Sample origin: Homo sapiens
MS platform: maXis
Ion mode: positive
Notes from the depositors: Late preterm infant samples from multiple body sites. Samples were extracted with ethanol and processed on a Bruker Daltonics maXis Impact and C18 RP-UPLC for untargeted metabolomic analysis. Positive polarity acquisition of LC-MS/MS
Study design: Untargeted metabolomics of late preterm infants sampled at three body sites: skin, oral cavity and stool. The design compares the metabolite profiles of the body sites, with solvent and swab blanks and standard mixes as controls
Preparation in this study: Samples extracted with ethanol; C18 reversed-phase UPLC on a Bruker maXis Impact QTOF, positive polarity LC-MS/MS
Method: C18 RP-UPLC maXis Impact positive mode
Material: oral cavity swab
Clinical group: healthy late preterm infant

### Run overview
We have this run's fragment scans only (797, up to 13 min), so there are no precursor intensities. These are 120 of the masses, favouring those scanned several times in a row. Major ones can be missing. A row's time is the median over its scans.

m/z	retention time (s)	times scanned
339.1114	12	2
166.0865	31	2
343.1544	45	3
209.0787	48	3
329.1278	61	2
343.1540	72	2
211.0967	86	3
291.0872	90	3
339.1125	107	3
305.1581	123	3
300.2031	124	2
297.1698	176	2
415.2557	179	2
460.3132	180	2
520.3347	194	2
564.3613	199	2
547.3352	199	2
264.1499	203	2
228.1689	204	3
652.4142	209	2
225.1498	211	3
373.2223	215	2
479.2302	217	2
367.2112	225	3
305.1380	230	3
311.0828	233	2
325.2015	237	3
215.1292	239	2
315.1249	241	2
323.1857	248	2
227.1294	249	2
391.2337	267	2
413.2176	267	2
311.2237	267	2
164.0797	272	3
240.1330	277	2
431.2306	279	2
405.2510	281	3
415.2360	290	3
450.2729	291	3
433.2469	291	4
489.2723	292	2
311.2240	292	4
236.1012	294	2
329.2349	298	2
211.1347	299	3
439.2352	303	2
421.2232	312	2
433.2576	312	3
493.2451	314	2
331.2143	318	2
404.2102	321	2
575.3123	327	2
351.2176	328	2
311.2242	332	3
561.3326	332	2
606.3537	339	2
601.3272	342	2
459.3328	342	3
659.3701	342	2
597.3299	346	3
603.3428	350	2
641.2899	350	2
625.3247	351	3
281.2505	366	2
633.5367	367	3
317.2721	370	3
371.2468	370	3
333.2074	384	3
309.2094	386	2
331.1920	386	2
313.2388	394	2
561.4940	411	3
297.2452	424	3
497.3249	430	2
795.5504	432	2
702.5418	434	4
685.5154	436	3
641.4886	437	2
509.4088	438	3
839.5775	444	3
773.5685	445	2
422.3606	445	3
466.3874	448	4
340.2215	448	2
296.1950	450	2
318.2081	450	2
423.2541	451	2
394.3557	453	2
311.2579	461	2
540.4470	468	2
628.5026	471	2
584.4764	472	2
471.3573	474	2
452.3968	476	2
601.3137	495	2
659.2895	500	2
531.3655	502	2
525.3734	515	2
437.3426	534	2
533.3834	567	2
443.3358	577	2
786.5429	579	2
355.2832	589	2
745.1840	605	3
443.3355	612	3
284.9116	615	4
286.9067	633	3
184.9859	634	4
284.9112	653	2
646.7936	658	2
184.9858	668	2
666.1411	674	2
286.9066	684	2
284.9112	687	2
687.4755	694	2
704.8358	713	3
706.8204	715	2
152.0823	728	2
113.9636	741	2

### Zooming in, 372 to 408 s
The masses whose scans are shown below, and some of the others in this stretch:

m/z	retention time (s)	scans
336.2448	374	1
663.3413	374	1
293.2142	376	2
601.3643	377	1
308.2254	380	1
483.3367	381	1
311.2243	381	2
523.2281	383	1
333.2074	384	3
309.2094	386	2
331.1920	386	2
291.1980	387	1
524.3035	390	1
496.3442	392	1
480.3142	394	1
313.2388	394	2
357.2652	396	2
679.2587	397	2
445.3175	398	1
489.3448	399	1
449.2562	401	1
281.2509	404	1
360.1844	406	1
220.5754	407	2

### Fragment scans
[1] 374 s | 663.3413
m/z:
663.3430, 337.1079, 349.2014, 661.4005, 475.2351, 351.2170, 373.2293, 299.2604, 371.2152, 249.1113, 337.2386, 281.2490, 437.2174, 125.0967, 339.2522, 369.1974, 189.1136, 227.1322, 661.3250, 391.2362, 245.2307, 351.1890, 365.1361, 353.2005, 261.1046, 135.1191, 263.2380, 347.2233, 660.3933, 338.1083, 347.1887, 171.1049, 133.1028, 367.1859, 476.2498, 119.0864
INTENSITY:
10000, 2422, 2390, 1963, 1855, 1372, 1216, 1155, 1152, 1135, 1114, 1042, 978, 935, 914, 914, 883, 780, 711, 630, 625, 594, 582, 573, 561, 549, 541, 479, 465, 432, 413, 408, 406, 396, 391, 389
No confident formula. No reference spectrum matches.

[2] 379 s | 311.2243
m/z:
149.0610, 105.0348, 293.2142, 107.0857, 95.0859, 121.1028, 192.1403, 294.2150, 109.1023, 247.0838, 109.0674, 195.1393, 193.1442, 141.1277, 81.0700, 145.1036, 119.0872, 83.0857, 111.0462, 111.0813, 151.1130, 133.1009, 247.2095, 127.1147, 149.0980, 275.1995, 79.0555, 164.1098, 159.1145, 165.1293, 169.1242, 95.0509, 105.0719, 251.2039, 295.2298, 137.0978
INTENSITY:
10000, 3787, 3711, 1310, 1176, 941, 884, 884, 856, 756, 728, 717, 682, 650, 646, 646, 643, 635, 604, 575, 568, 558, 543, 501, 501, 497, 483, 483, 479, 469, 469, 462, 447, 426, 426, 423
Ion C18H31O4+, likely [M+H]+ of C18H30O4; structure open.
Assigned peaks:
- 293.2142: C18H29O3+
- 275.1995: C18H27O2+
- 251.2039: C16H27O2+
- 195.1393: C12H19O2+
- 193.1442: C9H21O4+
- 169.1242: C10H17O2+
- 165.1293: C11H17O+
- 151.1130: C10H15O+
- 149.0980: C10H13O+
- 149.0610: C9H9O2+
- 141.1277: C9H17O+
- 137.0978: C9H13O+
- 133.1009: C10H13+
- 121.1028: C9H13+
- 119.0872: C9H11+
- 111.0813: C7H11O+
- 109.1023: C8H13+
- 107.0857: C8H11+
- 105.0719: C8H9+
- 105.0348: C7H5O+
- 95.0859: C7H11+
- 95.0509: C6H7O+
- 83.0857: C6H11+
- 81.0700: C6H9+
- 79.0555: C6H7+

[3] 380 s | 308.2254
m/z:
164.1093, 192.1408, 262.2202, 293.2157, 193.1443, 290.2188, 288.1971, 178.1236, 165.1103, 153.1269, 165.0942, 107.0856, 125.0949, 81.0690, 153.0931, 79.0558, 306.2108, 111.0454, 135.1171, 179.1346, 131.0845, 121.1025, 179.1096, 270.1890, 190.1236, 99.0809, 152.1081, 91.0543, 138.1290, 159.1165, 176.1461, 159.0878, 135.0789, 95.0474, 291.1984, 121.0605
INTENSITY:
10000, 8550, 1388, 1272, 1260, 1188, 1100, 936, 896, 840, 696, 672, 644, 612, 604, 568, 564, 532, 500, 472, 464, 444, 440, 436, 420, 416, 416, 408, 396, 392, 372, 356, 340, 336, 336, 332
Ion C18H30NO3+, likely [M+H]+ of C18H29NO3; structure open. This scan alone may not settle the call.
Assigned peaks:
- 262.2202: C17H28NO+
- 192.1408: C12H18NO+
- 190.1236: C12H16NO+
- 178.1236: C11H16NO+
- 164.1093: C10H14NO+
- 153.1269: C10H17O+
- 153.0931: C9H13O2+
- 152.1081: C9H14NO+
- 135.1171: C10H15+
- 131.0845: C10H11+
- 125.0949: C8H13O+
- 121.1025: C9H13+
- 111.0454: C6H7O2+
- 107.0856: C8H11+
- 99.0809: C6H11O+
- 91.0543: C7H7+
- 81.0690: C6H9+
- 79.0558: C6H7+
Chance of each structure for C18H29NO3 [M+H]+:
- CCCCCc1ccc(C(=O)CCCCCCCC(=O)O)[nH]1 (in silico) (11%)
- other (89%)

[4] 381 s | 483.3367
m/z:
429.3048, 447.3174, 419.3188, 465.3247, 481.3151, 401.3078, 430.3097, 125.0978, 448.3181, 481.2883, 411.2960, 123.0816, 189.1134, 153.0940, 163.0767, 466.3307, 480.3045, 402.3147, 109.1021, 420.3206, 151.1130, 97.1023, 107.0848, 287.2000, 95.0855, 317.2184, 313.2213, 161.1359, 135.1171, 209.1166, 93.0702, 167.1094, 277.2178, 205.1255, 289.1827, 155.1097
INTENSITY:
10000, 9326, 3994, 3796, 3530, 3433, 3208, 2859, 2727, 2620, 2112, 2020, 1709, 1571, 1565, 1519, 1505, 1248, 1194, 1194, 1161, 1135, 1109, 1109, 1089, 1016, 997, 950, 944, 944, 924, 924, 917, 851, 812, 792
Tentative composition C27H47O7+. This scan alone may not settle the call.
Assigned peaks:
- 465.3247: C27H45O6+
- 429.3048: C27H41O4+
- 419.3188: C26H43O4+
- 401.3078: C26H41O3+
- 277.2178: C18H29O2+
- 209.1166: C12H17O3+
- 189.1134: C9H17O4+
- 163.0767: C10H11O2+
- 151.1130: C10H15O+
- 135.1171: C10H15+
- 125.0978: C8H13O+
- 123.0816: C8H11O+
- 109.1021: C8H13+
- 107.0848: C8H11+
- 97.1023: C7H13+
- 95.0855: C7H11+
- 93.0702: C7H9+

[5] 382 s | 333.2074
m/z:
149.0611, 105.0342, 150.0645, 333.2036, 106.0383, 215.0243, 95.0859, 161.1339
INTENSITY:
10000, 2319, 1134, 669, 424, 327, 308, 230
Comes out with scan 2, and together they fit one molecule, C18H30O4, as [M+H]+ there and [M+Na]+ here. That would make the ion C18H30NaO4+.
Assigned peaks:
- 333.2036: C18H30NaO4+ (precursor)
- 149.0611: C9H9O2+
- 105.0342: C7H5O+

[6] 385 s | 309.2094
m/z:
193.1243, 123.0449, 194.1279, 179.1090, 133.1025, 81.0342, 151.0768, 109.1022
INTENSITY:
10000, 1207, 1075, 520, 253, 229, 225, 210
Ion C18H29O4+, likely [M+H]+ of C18H28O4; structure open.
Assigned peaks:
- 193.1243: C12H17O2+
- 179.1090: C11H15O2+
- 123.0449: C7H7O2+

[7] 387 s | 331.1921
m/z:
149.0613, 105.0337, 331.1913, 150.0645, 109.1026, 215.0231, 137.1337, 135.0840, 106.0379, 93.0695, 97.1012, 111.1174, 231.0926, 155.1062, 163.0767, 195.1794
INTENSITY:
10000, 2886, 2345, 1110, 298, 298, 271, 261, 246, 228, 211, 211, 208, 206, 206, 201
Elutes with scan 6, and together they fit one molecule, C18H28O4, as [M+H]+ there and [M+Na]+ here. [M+Na]+ of C18H28O4; best candidate, uncertain: 2-(2-heptoxyethoxy)ethyl benzoate, CCCCCCCOCCOCCOC(=O)c1ccccc1.
Assigned peaks:
- 331.1913: C18H28NaO4+ (precursor)
- 149.0613: C9H9O2+
- 105.0337: C7H5O+
Chance of each structure for C18H28O4 [M+Na]+:
- 2-(2-heptoxyethoxy)ethyl benzoate, CCCCCCCOCCOCCOC(=O)c1ccccc1 (57%)
- other (43%)

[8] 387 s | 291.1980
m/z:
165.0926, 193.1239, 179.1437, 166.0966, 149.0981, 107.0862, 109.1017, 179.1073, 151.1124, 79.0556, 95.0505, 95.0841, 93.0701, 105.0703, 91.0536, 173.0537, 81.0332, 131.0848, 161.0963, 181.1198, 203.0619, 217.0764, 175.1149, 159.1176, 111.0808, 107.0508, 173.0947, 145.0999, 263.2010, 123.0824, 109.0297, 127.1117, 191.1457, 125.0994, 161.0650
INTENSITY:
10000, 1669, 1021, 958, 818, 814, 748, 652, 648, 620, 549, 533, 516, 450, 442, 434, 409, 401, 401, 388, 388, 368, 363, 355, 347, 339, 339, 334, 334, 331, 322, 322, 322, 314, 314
Comes out with scan 6, and the two masses fit one molecule, C18H28O4, as [M+H]+ there and [M+H-H2O]+ here. That would make the ion C18H27O3+.
Assigned peaks:
- 193.1239: C12H17O2+
- 179.1437: C12H19O+
- 179.1073: C11H15O2+
- 165.0926: C10H13O2+
- 161.0963: C11H13O+
- 151.1124: C10H15O+
- 149.0981: C10H13O+
- 131.0848: C10H11+
- 109.1017: C8H13+
- 107.0862: C8H11+
- 105.0703: C8H9+
- 95.0841: C7H11+
- 95.0505: C6H7O+
- 93.0701: C7H9+
- 91.0536: C7H7+
- 81.0332: C5H5O+
- 79.0556: C6H7+

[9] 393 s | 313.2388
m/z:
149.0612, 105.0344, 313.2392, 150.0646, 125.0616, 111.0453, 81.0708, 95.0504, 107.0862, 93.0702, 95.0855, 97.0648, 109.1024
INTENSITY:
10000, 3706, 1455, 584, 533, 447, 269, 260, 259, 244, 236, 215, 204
Formula candidates: C18H33O4+, score 0.67. The first would be C18H32O4 as [M+H]+. Assuming C18H33O4+: assigned ions: 149.0612 C9H9O2+, 125.0616 C7H9O2+, 111.0453 C6H7O2+, 105.0344 C7H5O+. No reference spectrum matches.

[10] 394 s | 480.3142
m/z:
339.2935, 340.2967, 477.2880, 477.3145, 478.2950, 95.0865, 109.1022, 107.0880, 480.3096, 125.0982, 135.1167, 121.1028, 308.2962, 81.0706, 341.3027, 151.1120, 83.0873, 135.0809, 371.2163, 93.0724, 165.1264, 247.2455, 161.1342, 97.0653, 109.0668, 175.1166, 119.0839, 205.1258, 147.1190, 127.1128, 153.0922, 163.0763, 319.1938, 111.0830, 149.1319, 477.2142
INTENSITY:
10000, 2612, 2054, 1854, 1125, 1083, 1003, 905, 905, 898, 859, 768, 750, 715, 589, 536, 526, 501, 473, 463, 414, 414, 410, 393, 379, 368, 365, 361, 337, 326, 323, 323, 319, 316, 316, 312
The ion is C23H47NO7P+. This scan alone may not settle the call.
Assigned peaks:
- 480.3096: C23H47NO7P+ (precursor)
- 371.2163: C16H36O7P+
- 339.2935: C21H39O3+
- 308.2962: C20H38NO+
- 165.1264: C11H17O+
- 161.1342: C12H17+
- 151.1120: C10H15O+
- 135.1167: C10H15+
- 135.0809: C9H11O+
- 125.0982: C8H13O+
- 121.1028: C9H13+
- 109.1022: C8H13+
- 95.0865: C7H11+
- 83.0873: C6H11+
- 81.0706: C6H9+

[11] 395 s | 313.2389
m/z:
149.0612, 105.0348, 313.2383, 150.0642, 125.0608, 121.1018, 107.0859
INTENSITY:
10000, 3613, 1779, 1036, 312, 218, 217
Formula candidates: C18H33O4+, score 0.66. The first would be C18H32O4 as [M+H]+. Assuming C18H33O4+: fragment formulas: 149.0612 C9H9O2+, 105.0348 C7H5O+. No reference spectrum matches.

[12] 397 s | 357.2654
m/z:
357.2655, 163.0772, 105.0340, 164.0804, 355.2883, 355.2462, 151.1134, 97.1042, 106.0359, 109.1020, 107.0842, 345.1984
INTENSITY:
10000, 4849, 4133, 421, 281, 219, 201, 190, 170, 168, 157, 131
Formula candidates: C20H37O5+, score 0.62. The first would be C20H36O5 as [M+H]+. Assuming C20H37O5+: assigned product ions: 163.0772 C10H11O2+, 151.1134 C10H15O+, 105.0340 C7H5O+. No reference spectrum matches.

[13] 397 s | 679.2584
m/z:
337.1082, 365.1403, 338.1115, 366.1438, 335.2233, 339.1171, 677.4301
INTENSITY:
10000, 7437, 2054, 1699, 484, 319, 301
Formula candidates: C33H43O15+, score 0.45. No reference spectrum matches.

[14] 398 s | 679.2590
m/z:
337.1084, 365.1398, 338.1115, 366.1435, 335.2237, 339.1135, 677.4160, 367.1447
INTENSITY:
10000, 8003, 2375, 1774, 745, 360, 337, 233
Formula candidates: C33H43O15+, score 0.43; C31H44NaO15+, score 0.11. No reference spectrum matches.

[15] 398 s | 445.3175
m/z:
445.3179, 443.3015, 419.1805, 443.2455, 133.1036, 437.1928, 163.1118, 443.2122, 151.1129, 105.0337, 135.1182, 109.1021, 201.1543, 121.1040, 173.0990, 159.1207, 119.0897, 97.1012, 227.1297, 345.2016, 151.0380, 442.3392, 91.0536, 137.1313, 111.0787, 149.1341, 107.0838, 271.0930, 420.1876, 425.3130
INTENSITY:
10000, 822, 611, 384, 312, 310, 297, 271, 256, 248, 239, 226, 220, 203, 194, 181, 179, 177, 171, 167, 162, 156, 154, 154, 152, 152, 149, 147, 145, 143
Neutral losses: HF to 425.3130. Fragments with one fitting formula: 149.1341 C11H17+, 135.1182 C10H15+, 109.1021 C8H13+, 97.1012 C7H13+. No confident formula. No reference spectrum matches.

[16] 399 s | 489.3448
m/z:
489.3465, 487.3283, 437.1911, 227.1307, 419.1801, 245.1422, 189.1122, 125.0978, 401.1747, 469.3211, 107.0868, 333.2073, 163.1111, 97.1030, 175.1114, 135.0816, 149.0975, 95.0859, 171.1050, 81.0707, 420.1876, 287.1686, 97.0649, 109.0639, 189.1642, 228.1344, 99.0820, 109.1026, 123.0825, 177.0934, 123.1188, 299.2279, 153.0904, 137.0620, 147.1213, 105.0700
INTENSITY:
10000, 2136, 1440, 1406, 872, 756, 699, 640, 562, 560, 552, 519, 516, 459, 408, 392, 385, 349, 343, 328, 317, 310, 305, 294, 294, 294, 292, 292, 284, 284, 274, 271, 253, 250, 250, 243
Fragments with one fitting formula: 123.1188 C9H15+, 123.0825 C8H11O+, 109.1026 C8H13+, 107.0868 C8H11+, 97.1030 C7H13+, 81.0707 C6H9+. No confident formula. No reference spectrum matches.

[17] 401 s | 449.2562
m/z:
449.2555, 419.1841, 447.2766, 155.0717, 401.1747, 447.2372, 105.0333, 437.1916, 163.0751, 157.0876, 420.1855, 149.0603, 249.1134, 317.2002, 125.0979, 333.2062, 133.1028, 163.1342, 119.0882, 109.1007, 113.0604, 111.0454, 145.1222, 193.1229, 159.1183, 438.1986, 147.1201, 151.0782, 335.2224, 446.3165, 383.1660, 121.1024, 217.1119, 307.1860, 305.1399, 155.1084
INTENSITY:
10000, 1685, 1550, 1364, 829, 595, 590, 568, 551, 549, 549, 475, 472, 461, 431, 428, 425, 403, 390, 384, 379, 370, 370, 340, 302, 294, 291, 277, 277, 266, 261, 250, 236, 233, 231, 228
Fragments with one fitting formula: 121.1024 C9H13+. No confident formula. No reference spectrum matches.

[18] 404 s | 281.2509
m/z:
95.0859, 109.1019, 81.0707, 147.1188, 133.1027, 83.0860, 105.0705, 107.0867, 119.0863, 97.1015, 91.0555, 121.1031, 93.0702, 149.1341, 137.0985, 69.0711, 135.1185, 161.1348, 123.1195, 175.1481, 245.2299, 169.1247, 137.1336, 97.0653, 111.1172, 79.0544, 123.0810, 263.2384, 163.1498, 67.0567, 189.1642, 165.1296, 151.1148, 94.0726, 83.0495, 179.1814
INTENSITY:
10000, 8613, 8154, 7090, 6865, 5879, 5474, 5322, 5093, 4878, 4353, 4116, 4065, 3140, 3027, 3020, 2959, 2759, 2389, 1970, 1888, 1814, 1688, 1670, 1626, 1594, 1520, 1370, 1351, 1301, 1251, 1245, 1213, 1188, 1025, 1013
Tentative composition C18H33O2+.
Assigned peaks:
- 263.2384: C18H31O+
- 179.1814: C13H23+
- 165.1296: C11H17O+
- 163.1498: C12H19+
- 149.1341: C11H17+
- 147.1188: C11H15+
- 137.1336: C10H17+
- 135.1185: C10H15+
- 133.1027: C10H13+
- 123.0810: C8H11O+
- 121.1031: C9H13+
- 119.0863: C9H11+
- 111.1172: C8H15+
- 109.1019: C8H13+
- 107.0867: C8H11+
- 105.0705: C8H9+
- 97.1015: C7H13+
- 97.0653: C6H9O+
- 95.0859: C7H11+
- 93.0702: C7H9+
- 91.0555: C7H7+
- 83.0860: C6H11+
- 83.0495: C5H7O+
- 81.0707: C6H9+
- 79.0544: C6H7+
- 69.0711: C5H9+

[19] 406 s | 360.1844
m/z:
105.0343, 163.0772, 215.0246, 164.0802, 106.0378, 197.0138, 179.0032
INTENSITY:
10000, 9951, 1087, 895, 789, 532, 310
[M+NH4]+ of C20H22O5; best candidate, uncertain: Di(propylene glycol) dibenzoate, CC(COCC(C)OC(=O)c1ccccc1)OC(=O)c1ccccc1.
Assigned peaks:
- 163.0772: C10H11O2+
- 105.0343: C7H5O+
Chance of each structure for C20H22O5 [M+NH4]+:
- Di(propylene glycol) dibenzoate, CC(COCC(C)OC(=O)c1ccccc1)OC(=O)c1ccccc1 (62%)
- 2-(2-benzoyloxypropoxy)propyl benzoate, CC(COC(=O)c1ccccc1)OCC(C)OC(=O)c1ccccc1 (14%)
- 2-(1-benzoyloxypropan-2-yloxy)propyl benzoate, CC(COC(=O)c1ccccc1)OC(C)COC(=O)c1ccccc1 (6%)
- 3-(3-benzoyloxypropoxy)propyl benzoate, O=C(OCCCOCCCOC(=O)c1ccccc1)c1ccccc1 (4%)
- other (14%)

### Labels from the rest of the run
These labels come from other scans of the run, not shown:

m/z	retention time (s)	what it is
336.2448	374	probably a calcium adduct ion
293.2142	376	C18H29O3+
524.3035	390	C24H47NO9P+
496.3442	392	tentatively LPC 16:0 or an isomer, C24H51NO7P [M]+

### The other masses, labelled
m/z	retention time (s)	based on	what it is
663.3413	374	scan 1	unknown
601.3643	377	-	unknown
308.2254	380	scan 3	probably C18H29NO3 [M+H]+
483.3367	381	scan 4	tentatively C27H47O7+
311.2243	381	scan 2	probably C18H30O4 [M+H]+
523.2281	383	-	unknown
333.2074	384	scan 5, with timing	probably [M+Na]+ of the molecule that gives 311.2243 (C18H30O4)
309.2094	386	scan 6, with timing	probably [M+H]+ of the molecule that gives 331.1920 (tentatively 2-(2-heptoxyethoxy)ethyl benzoate), usually a lab contaminant
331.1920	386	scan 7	tentatively 2-(2-heptoxyethoxy)ethyl benzoate, C18H28O4 [M+Na]+, usually a lab contaminant
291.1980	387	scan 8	tentatively C18H27O3+
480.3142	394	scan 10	probably C23H47NO7P+
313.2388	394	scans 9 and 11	unknown
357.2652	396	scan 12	unknown
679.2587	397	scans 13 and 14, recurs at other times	unknown (perhaps background, or a peak's tail)
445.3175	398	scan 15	unknown
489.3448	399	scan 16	unknown
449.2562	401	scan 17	unknown
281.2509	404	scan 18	tentatively C18H33O2+
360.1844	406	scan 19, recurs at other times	tentatively Di(propylene glycol) dibenzoate, C20H22O5 [M+NH4]+, usually a lab contaminant (perhaps background, or a peak's tail)
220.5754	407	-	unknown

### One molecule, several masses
- At 381 s, 2 masses probably come from one molecule, C18H30O4: 311.2243 [M+H]+ and 333.2074 [M+Na]+.
- At 386 s, 2 masses probably come from one molecule, tentatively 2-(2-heptoxyethoxy)ethyl benzoate (C18H28O4), usually a lab contaminant: 331.1920 [M+Na]+ and 309.2094 [M+H]+.